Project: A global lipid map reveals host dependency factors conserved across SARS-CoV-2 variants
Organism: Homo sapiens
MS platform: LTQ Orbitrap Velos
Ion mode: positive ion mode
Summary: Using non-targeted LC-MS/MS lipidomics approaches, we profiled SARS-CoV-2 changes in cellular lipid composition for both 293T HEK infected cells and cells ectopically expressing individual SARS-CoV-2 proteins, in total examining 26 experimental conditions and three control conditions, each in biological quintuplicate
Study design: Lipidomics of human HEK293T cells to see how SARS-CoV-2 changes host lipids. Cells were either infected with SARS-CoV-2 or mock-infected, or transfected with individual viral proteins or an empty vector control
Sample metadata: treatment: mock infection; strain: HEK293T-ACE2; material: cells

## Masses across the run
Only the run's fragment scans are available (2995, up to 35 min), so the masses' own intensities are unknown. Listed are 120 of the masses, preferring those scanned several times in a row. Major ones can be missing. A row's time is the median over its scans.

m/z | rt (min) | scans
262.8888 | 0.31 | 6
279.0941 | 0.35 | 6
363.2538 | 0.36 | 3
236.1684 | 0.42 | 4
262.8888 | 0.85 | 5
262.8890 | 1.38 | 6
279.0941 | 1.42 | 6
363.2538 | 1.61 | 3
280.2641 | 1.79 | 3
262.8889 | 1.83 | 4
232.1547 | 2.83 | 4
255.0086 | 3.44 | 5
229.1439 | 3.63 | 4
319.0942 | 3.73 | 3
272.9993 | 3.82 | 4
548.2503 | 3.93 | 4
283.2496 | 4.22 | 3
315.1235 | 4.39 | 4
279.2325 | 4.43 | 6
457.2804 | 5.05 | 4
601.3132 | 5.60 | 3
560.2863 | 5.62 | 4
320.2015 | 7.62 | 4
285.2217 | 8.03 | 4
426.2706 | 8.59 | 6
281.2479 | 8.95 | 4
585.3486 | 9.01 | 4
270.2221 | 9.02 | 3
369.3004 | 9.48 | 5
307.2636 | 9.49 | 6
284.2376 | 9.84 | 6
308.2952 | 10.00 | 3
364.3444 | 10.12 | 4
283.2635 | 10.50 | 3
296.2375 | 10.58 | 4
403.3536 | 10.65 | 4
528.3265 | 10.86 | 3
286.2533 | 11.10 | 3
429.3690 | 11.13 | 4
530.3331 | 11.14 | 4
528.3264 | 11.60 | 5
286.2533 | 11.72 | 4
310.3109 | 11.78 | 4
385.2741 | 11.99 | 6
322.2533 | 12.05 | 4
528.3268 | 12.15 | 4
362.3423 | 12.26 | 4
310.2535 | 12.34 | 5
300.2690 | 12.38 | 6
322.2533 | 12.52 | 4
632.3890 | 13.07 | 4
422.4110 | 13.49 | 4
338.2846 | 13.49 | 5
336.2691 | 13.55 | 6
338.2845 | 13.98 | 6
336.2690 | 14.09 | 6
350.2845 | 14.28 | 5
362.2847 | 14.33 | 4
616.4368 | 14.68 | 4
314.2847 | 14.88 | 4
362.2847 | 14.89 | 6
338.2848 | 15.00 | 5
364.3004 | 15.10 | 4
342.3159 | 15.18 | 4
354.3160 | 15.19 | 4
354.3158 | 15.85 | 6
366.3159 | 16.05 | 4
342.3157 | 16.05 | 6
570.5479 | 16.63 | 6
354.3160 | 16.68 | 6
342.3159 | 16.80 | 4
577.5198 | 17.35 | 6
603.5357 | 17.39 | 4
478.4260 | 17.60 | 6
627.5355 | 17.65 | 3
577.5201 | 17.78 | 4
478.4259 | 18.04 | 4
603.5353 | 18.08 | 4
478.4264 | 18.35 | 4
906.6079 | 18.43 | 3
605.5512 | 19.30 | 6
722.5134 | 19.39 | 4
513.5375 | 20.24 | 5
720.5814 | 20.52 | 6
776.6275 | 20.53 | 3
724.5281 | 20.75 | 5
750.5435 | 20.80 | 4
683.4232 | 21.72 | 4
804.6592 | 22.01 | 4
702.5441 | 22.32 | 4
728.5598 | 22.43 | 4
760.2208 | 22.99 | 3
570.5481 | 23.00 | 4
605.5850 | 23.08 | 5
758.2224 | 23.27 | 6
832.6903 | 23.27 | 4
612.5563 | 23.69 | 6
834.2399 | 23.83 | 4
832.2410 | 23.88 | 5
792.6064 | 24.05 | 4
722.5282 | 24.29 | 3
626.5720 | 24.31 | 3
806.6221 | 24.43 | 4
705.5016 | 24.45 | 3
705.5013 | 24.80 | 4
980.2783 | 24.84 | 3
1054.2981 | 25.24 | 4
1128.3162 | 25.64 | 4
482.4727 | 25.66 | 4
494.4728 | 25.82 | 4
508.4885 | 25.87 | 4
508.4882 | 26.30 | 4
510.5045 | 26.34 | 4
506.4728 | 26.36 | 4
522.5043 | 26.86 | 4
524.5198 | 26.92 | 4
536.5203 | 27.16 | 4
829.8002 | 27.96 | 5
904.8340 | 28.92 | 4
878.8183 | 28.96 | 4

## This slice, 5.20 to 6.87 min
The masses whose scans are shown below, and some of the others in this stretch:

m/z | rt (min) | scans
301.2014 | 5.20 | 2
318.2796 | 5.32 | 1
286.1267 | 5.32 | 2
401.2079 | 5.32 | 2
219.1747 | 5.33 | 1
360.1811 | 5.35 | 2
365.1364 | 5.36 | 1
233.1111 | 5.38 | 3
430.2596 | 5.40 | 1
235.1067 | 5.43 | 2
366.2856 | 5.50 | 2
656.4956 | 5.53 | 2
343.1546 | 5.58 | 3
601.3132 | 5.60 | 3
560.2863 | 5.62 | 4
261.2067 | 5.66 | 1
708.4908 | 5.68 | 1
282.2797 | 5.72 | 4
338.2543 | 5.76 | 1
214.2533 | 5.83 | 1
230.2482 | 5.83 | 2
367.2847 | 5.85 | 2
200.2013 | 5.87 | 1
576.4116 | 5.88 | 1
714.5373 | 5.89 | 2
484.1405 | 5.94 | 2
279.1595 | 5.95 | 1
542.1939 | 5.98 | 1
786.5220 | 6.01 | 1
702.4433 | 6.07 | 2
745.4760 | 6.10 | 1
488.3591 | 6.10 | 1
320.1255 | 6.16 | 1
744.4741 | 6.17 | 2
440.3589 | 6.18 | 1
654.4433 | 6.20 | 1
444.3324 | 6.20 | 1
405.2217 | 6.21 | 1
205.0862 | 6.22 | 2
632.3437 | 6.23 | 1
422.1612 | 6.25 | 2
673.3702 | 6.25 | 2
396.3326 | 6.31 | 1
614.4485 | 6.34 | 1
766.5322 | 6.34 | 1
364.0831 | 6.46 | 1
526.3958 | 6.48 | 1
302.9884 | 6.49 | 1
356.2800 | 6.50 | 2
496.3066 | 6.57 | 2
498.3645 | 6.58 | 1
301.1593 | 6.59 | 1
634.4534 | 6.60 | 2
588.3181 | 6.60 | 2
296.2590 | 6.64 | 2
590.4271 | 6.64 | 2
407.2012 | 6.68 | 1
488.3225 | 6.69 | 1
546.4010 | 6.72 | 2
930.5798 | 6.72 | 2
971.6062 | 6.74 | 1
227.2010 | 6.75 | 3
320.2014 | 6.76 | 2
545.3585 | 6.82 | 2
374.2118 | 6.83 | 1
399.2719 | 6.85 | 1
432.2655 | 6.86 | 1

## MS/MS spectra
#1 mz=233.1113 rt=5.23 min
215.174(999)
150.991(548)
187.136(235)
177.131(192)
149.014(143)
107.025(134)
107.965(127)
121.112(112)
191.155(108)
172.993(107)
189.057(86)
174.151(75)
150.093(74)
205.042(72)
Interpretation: Composition C13H17N2S+; not identified further. This scan alone may not settle the call. Much of the strong signal is not assigned to this ion.

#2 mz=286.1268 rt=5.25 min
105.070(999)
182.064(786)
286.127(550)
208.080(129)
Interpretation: C17H20NOS+; most likely C17H19NOS as [M+H]+. No structure assigned. (p = 0.94).
Annotated peaks: m/z 286.127 C17H20NOS+ (precursor); m/z 208.080 C11H14NOS+; m/z 182.064 C9H12NOS+; m/z 105.070 C8H9+

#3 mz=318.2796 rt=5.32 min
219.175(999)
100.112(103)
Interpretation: Composition C21H36NO+; not identified further. (p = 0.99).
Annotated peaks: m/z 219.175 C15H23O+; m/z 100.112 C6H14N+

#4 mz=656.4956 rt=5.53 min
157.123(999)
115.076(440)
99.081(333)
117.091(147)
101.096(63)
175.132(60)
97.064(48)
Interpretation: C33H70NO11+; most likely C33H66O11 as [M+NH4]+. No structure assigned. (p = 0.80).
Candidates for C33H66O11 [M+NH4]+, with the chance of each: C=CCOCC(C)OCC(C)OCC(C)OCC(C)OCC(C)OCC(C)OCC(C)OCC(C)OCC(C)OCC(C)O (in silico) (0.09); C=CCOC(C)COC(C)COC(C)COC(C)COC(C)COC(C)COC(C)COC(C)COC(C)COC(C)CO (in silico) (0.06); C=CCOCCCOCCCOCCCOCCCOCCCOCCCOCCCOCCCOCCCOCC(C)O (0.05); CCC(C)(C)C(=O)OCC(C)OCC(C)OCC(C)OCC(C)OCC(C)OCC(C)OCC(C)OCC(C)OCC(C)O (0.03); none of these (0.77)
Annotated peaks: m/z 157.123 C9H17O2+; m/z 117.091 C6H13O2+; m/z 115.076 C6H11O2+; m/z 101.096 C6H13O+; m/z 99.081 C6H11O+; m/z 97.064 C6H9O+

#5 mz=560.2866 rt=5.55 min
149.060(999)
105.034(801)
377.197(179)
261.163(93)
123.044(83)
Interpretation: C30H42NO9+; most likely C30H38O9 as [M+NH4]+. No structure assigned. (p = 0.82).
Annotated peaks: m/z 377.197 C21H29O6+; m/z 149.060 C9H9O2+; m/z 123.044 C7H7O2+; m/z 105.034 C7H5O+

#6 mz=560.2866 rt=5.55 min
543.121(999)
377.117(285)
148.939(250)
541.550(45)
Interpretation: Ion formula probably C30H42NO9+. This scan alone may not settle the call. Much of the strong signal is not assigned to this ion.

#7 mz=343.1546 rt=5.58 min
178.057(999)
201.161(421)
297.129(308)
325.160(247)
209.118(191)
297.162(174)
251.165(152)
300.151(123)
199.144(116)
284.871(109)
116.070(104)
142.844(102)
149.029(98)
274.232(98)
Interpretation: Ion formula probably C20H23O5+. This scan alone may not settle the call.

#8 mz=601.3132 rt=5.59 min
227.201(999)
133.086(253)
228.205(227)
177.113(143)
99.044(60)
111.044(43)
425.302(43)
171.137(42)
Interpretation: Ion formula probably C32H45N2O9+. This ion alone may not settle the call. (p = 0.80).
Annotated peaks: m/z 227.201 C14H27O2+; m/z 111.044 C6H7O2+; m/z 99.044 C5H7O2+

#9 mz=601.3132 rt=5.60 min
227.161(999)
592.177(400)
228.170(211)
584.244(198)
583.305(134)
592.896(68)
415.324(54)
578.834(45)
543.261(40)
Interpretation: Ion formula probably C32H45N2O9+. This ion alone may not settle the call. Much of the strong signal is not assigned to this ion.

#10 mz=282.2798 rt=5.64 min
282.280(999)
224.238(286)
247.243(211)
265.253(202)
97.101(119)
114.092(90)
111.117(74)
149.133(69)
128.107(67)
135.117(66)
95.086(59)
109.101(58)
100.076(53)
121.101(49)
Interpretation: A weak lead: FA 18:1 amide, C18H35NO, [M+H]+. (p = 0.60).
Annotated peaks: m/z 282.280 C18H36NO+ (precursor); m/z 265.253 C18H33O+; m/z 247.243 C18H31+; m/z 224.238 C15H30N+; m/z 149.133 C11H17+; m/z 135.117 C10H15+; m/z 128.107 C7H14NO+; m/z 121.101 C9H13+; m/z 114.092 C6H12NO+; m/z 111.117 C8H15+; m/z 109.101 C8H13+; m/z 100.076 C5H10NO+; m/z 97.101 C7H13+; m/z 95.086 C7H11+

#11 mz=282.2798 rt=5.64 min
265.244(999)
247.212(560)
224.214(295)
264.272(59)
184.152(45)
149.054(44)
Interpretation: Ion formula probably C18H36NO+. Much of the strong signal is not assigned to this ion.

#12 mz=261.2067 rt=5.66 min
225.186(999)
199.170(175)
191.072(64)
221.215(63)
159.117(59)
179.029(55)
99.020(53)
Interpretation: Ion formula probably C14H29O4+. This scan alone may not settle the call. (p = 0.74).
Candidates for C14H28O4 [M+H]+, with the chance of each: 3,11-dihydroxy-6,8-dimethyldodecanoic acid, CC(O)CCC(C)CC(C)CCC(O)CC(=O)O (0.07); 3,3-dipentyl-1,2,4,5-tetraoxocane, CCCCCC1(CCCCC)OOCCCOO1 (0.05); 3,6-dipentyl-1,4-dioxane-2,5-diol, CCCCCC1OC(O)C(CCCCC)OC1O (0.05); none of these (0.83)
Annotated peaks: m/z 225.186 C14H25O2+; m/z 199.170 C12H23O2+; m/z 159.117 C12H15+

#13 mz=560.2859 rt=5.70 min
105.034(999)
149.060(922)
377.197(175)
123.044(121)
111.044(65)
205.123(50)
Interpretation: C30H42NO9+; most likely C30H38O9 as [M+NH4]+. No structure assigned. (p = 0.82).
Annotated peaks: m/z 377.197 C21H29O6+; m/z 205.123 C13H17O2+; m/z 149.060 C9H9O2+; m/z 123.044 C7H7O2+; m/z 111.044 C6H7O2+; m/z 105.034 C7H5O+

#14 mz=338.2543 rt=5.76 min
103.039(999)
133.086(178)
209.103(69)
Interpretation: C16H36NO6+; most likely C16H32O6 as [M+NH4]+. No structure assigned. (p = 0.98). Likely class: Carboxylic acids and derivatives.
Annotated peaks: m/z 209.103 C8H17O6+; m/z 133.086 C6H13O3+; m/z 103.039 C4H7O3+

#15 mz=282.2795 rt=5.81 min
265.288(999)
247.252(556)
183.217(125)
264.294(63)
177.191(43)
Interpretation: Ion formula probably C18H36NO+. Much of the strong signal is not assigned to this ion.

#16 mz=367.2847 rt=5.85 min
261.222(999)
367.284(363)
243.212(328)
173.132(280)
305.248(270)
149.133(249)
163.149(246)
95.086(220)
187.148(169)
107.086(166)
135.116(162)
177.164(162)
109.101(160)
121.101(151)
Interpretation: Tentatively CCCCCC=CCC=CCC=CCCCCC(=O)OCCOCCO or a related isomer (C22H38O4, [M+H]+). (p = 0.51). Likely class: Fatty Acyls.
Candidates for C22H38O4 [M+H]+, with the chance of each: CCCCCC=CCC=CCC=CCCCCC(=O)OCCOCCO (0.42); CCC=CCC=CCC=CCCCCCCCC(=O)OC(CO)COC (0.12); none of these (0.46)
Annotated peaks: m/z 367.284 C22H39O4+ (precursor); m/z 305.248 C20H33O2+; m/z 261.222 C18H29O+; m/z 187.148 C14H19+; m/z 177.164 C13H21+; m/z 173.132 C13H17+; m/z 163.149 C12H19+; m/z 149.133 C11H17+; m/z 135.116 C10H15+; m/z 121.101 C9H13+; m/z 109.101 C8H13+; m/z 107.086 C8H11+; m/z 95.086 C7H11+

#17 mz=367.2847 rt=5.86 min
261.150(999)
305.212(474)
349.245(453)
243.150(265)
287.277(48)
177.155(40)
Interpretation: Composition C22H39O4+; not identified further. This scan alone may not settle the call. Much of the strong signal is not assigned to this ion.

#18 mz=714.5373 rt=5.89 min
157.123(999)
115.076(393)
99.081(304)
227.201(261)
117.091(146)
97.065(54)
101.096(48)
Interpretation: Ion formula probably C36H76NO12+. (p = 0.69).
Candidates for C36H72O12 [M+NH4]+, with the chance of each: C=CCOCC(C)OCC(C)OCC(C)OCC(C)OCC(C)OCC(C)OCC(C)OCC(C)OCC(C)OCC(C)OCC(C)O (in silico) (0.17); none of these (0.83)
Annotated peaks: m/z 227.201 C14H27O2+; m/z 157.123 C9H17O2+; m/z 117.091 C6H13O2+; m/z 115.076 C6H11O2+; m/z 101.096 C6H13O+; m/z 99.081 C6H11O+; m/z 97.065 C6H9O+

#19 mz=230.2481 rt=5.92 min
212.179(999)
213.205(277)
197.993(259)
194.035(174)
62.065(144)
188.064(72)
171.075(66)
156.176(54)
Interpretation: Composition C14H32NO+; not identified further. Much of the strong signal is not assigned to this ion.

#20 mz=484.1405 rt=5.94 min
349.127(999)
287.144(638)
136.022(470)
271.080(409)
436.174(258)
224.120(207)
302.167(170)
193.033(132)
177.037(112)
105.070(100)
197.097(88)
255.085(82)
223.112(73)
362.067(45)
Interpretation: Candidate ion formulas, none certain: C23H27NNaO7S+, score 0.55. Top candidate: [M+Na]+ of C23H27NO7S. If C23H27NNaO7S+: fragment formulas: 436.174 C23H27NNaO6+, 362.067 C15H17NNaO6S+, 136.022 C7H6NS+, 105.070 C8H9+. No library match.

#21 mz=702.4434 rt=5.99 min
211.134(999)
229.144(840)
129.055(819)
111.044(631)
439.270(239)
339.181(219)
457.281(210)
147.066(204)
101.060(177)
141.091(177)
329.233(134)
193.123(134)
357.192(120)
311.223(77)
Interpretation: C36H64NO12+; most likely C36H60O12 as [M+NH4]+. No structure assigned. (p = 0.77).
Annotated peaks: m/z 457.281 C24H41O8+; m/z 439.270 C24H39O7+; m/z 357.192 C18H29O7+; m/z 339.181 C18H27O6+; m/z 329.233 C18H33O5+; m/z 311.223 C18H31O4+; m/z 229.144 C12H21O4+; m/z 211.134 C12H19O3+; m/z 193.123 C12H17O2+; m/z 147.066 C6H11O4+; m/z 141.091 C8H13O2+; m/z 129.055 C6H9O3+; m/z 111.044 C6H7O2+; m/z 101.060 C5H9O2+

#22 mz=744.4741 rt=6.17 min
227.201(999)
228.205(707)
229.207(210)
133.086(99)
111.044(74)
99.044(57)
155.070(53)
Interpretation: Small ions: 155.070 C8H11O3+, 133.086 C6H13O3+, 111.044 C6H7O2+, 99.044 C5H7O2+. No confident formula. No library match.

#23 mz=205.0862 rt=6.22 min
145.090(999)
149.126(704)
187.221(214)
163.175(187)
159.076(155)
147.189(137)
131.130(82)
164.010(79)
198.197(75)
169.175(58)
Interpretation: Ion formula probably C12H13O3+. This scan alone may not settle the call. Much of the strong signal is not assigned to this ion.

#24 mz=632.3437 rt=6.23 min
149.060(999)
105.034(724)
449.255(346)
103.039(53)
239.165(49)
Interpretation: C34H50NO10+; most likely C34H46O10 as [M+NH4]+. No structure assigned. (p = 0.95). Likely class: Benzene and substituted derivatives.
Candidates for C34H46O10 [M+NH4]+, with the chance of each: O=C(CCCCCCCCCCC(=O)OCCOCCOC(=O)c1ccccc1)OCCOCCOC(=O)c1ccccc1 (in silico) (0.21); none of these (0.79)
Annotated peaks: m/z 449.255 C25H37O7+; m/z 239.165 C14H23O3+; m/z 149.060 C9H9O2+; m/z 105.034 C7H5O+; m/z 103.039 C4H7O3+

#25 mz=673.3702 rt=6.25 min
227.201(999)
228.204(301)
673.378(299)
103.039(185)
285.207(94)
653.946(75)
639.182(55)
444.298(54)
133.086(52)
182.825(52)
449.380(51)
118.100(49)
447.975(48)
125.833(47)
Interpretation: Ion formula probably C36H53N2O10+. This ion alone may not settle the call. (p = 0.89).
Annotated peaks: m/z 673.378 C36H53N2O10+ (precursor); m/z 449.380 C32H49O+; m/z 444.298 C23H42NO7+; m/z 285.207 C16H29O4+; m/z 227.201 C14H27O2+; m/z 103.039 C4H7O3+

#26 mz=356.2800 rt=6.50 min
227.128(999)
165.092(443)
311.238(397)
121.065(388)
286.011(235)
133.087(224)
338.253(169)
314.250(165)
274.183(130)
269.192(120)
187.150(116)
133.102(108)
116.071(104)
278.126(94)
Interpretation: Composition C20H38NO4+; not identified further. (p = 0.98).
Annotated peaks: m/z 227.128 C12H19O4+; m/z 165.092 C10H13O2+; m/z 133.102 C10H13+; m/z 121.065 C8H9O+; m/z 116.071 C5H10NO2+

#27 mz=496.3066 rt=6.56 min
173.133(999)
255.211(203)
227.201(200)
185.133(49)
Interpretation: The ion is best explained as C30H42NO5+.
Annotated peaks: m/z 255.211 C19H27+; m/z 227.201 C14H27O2+; m/z 185.133 C14H17+; m/z 173.133 C13H17+

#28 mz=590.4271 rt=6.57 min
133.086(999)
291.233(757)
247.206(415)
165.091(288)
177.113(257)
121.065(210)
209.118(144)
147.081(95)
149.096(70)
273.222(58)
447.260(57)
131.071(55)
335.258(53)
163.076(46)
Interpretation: Tentatively CCCCCCCCCc1ccc(OCCOCCOCCOCCOCCOCCOCCOCCO)cc1 or a related isomer (C31H56O9, [M+NH4]+). (p = 0.52).
Candidates for C31H56O9 [M+NH4]+, with the chance of each: CCCCCCCCCc1ccc(OCCOCCOCCOCCOCCOCCOCCOCCO)cc1 (0.32); CCCCCCC(C)(C)c1ccc(OCCOCCOCCOCCOCCOCCOCCOCCO)cc1 (0.06); CCC(C)CCC(CC)c1ccc(OCCOCCOCCOCCOCCOCCOCCOCCO)cc1 (0.04); CCCCC(CCCC)c1ccc(OCCOCCOCCOCCOCCOCCOCCOCCO)cc1 (0.04); CCCCCC(C)(CC)c1ccc(OCCOCCOCCOCCOCCOCCOCCOCCO)cc1 (0.03); none of these (0.51)
Annotated peaks: m/z 447.260 C22H39O9+; m/z 291.233 C19H31O2+; m/z 273.222 C19H29O+; m/z 247.206 C17H27O+; m/z 209.118 C12H17O3+; m/z 165.091 C10H13O2+; m/z 163.076 C10H11O2+; m/z 149.096 C10H13O+; m/z 147.081 C10H11O+; m/z 131.071 C6H11O3+; m/z 121.065 C8H9O+

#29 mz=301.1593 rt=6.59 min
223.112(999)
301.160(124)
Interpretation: C22H21O+; most likely C22H20O as [M+H]+. No structure assigned. (p = 0.93).
Annotated peaks: m/z 301.160 C22H21O+ (precursor); m/z 223.112 C16H15O+

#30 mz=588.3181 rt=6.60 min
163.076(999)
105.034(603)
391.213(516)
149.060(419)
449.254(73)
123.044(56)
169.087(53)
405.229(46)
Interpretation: Candidate ion formulas, none certain: C32H46NO9+, score 0.80. If C32H46NO9+: fragment formulas: 449.254 C25H37O7+, 405.229 C23H33O6+, 391.213 C22H31O6+, 169.087 C9H13O3+, 163.076 C10H11O2+, 149.060 C9H9O2+, 123.044 C7H7O2+, 105.034 C7H5O+. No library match.

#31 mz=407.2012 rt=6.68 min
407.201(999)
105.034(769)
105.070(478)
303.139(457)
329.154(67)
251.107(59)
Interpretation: Composition C29H27O2+; not identified further. (p = 0.98). Likely class: Benzene and substituted derivatives.
Annotated peaks: m/z 407.201 C29H27O2+ (precursor); m/z 329.154 C23H21O2+; m/z 303.139 C21H19O2+; m/z 251.107 C17H15O2+; m/z 105.070 C8H9+; m/z 105.034 C7H5O+

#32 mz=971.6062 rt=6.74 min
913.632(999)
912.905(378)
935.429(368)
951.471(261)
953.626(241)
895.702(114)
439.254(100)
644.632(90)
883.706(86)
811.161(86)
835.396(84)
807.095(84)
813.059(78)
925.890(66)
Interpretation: Ion formula probably C50H87N2O16+. This ion alone may not settle the call.

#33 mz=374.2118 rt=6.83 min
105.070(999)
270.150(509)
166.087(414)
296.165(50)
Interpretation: Composition C25H28NO2+; not identified further. (p = 0.98).
Annotated peaks: m/z 296.165 C19H22NO2+; m/z 270.150 C17H20NO2+; m/z 166.087 C9H12NO2+; m/z 105.070 C8H9+

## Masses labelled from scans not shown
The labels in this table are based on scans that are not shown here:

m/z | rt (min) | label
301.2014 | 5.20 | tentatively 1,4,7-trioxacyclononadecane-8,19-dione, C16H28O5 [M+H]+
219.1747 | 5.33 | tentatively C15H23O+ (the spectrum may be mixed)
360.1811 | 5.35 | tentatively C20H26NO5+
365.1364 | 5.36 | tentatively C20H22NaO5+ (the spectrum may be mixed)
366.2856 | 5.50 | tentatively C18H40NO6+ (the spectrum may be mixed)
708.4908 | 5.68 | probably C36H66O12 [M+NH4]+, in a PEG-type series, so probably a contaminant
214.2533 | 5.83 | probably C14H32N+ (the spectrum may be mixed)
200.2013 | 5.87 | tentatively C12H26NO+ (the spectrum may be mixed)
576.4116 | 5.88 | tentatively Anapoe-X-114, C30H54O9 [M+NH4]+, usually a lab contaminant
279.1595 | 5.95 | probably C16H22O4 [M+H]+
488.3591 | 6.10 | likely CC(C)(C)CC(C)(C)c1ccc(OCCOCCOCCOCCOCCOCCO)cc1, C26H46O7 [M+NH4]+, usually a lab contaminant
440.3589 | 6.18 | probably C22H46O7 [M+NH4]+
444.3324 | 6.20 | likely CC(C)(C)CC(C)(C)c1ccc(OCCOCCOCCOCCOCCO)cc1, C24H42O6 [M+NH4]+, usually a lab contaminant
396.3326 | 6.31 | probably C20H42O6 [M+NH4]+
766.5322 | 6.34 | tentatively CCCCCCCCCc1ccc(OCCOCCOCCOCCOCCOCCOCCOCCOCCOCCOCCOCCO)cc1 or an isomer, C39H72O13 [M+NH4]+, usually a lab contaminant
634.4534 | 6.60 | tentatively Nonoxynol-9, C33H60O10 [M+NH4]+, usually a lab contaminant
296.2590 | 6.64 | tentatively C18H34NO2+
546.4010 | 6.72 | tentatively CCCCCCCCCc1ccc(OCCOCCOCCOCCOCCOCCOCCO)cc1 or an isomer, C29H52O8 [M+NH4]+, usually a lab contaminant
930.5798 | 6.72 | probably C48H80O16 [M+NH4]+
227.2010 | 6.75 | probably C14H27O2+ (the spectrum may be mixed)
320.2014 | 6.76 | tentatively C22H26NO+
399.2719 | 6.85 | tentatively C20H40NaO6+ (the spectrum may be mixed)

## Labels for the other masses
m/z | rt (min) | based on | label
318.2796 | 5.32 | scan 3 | C21H36NO+
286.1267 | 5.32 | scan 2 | probably C17H19NOS [M+H]+
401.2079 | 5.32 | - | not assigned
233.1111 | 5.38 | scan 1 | probably C13H17N2S+ (the spectrum may be mixed)
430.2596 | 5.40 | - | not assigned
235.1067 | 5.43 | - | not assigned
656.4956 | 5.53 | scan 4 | probably C33H66O11 [M+NH4]+
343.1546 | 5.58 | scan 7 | tentatively C20H23O5+
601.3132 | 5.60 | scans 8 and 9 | tentatively C32H45N2O9+
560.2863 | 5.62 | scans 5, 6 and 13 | probably C30H38O9 [M+NH4]+
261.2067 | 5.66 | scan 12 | tentatively C14H29O4+
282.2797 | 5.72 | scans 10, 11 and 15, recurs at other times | tentatively FA 18:1 amide, C18H35NO [M+H]+, usually a lab contaminant (perhaps background, or a peak's tail)
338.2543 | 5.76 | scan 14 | probably C16H32O6 [M+NH4]+
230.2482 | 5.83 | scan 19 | probably C14H32NO+ (the spectrum may be mixed)
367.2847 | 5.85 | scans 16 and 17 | tentatively CCCCCC=CCC=CCC=CCCCCC(=O)OCCOCCO or an isomer, C22H38O4 [M+H]+
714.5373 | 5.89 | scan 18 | tentatively C36H76NO12+
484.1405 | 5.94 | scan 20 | not assigned
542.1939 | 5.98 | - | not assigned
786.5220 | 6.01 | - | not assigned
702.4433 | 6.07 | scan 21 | probably C36H60O12 [M+NH4]+
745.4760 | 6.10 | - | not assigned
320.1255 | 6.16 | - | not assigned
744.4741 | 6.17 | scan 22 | not assigned
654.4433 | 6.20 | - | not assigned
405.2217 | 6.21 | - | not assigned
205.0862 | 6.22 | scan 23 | tentatively C12H13O3+ (the spectrum may be mixed)
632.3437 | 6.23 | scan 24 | probably C34H46O10 [M+NH4]+
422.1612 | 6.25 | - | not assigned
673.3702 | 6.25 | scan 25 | tentatively C36H53N2O10+
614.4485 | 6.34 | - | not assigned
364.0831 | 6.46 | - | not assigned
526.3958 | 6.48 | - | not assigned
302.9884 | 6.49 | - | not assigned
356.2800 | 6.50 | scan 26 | C20H38NO4+
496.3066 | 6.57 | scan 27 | C30H42NO5+
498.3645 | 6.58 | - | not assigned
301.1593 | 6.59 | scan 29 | probably C22H20O [M+H]+
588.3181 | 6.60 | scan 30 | not assigned
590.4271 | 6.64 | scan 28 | tentatively CCCCCCCCCc1ccc(OCCOCCOCCOCCOCCOCCOCCOCCO)cc1 or an isomer, C31H56O9 [M+NH4]+, usually a lab contaminant
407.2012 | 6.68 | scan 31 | C29H27O2+
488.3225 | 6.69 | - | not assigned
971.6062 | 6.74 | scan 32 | tentatively C50H87N2O16+
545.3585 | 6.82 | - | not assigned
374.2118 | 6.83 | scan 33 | C25H28NO2+
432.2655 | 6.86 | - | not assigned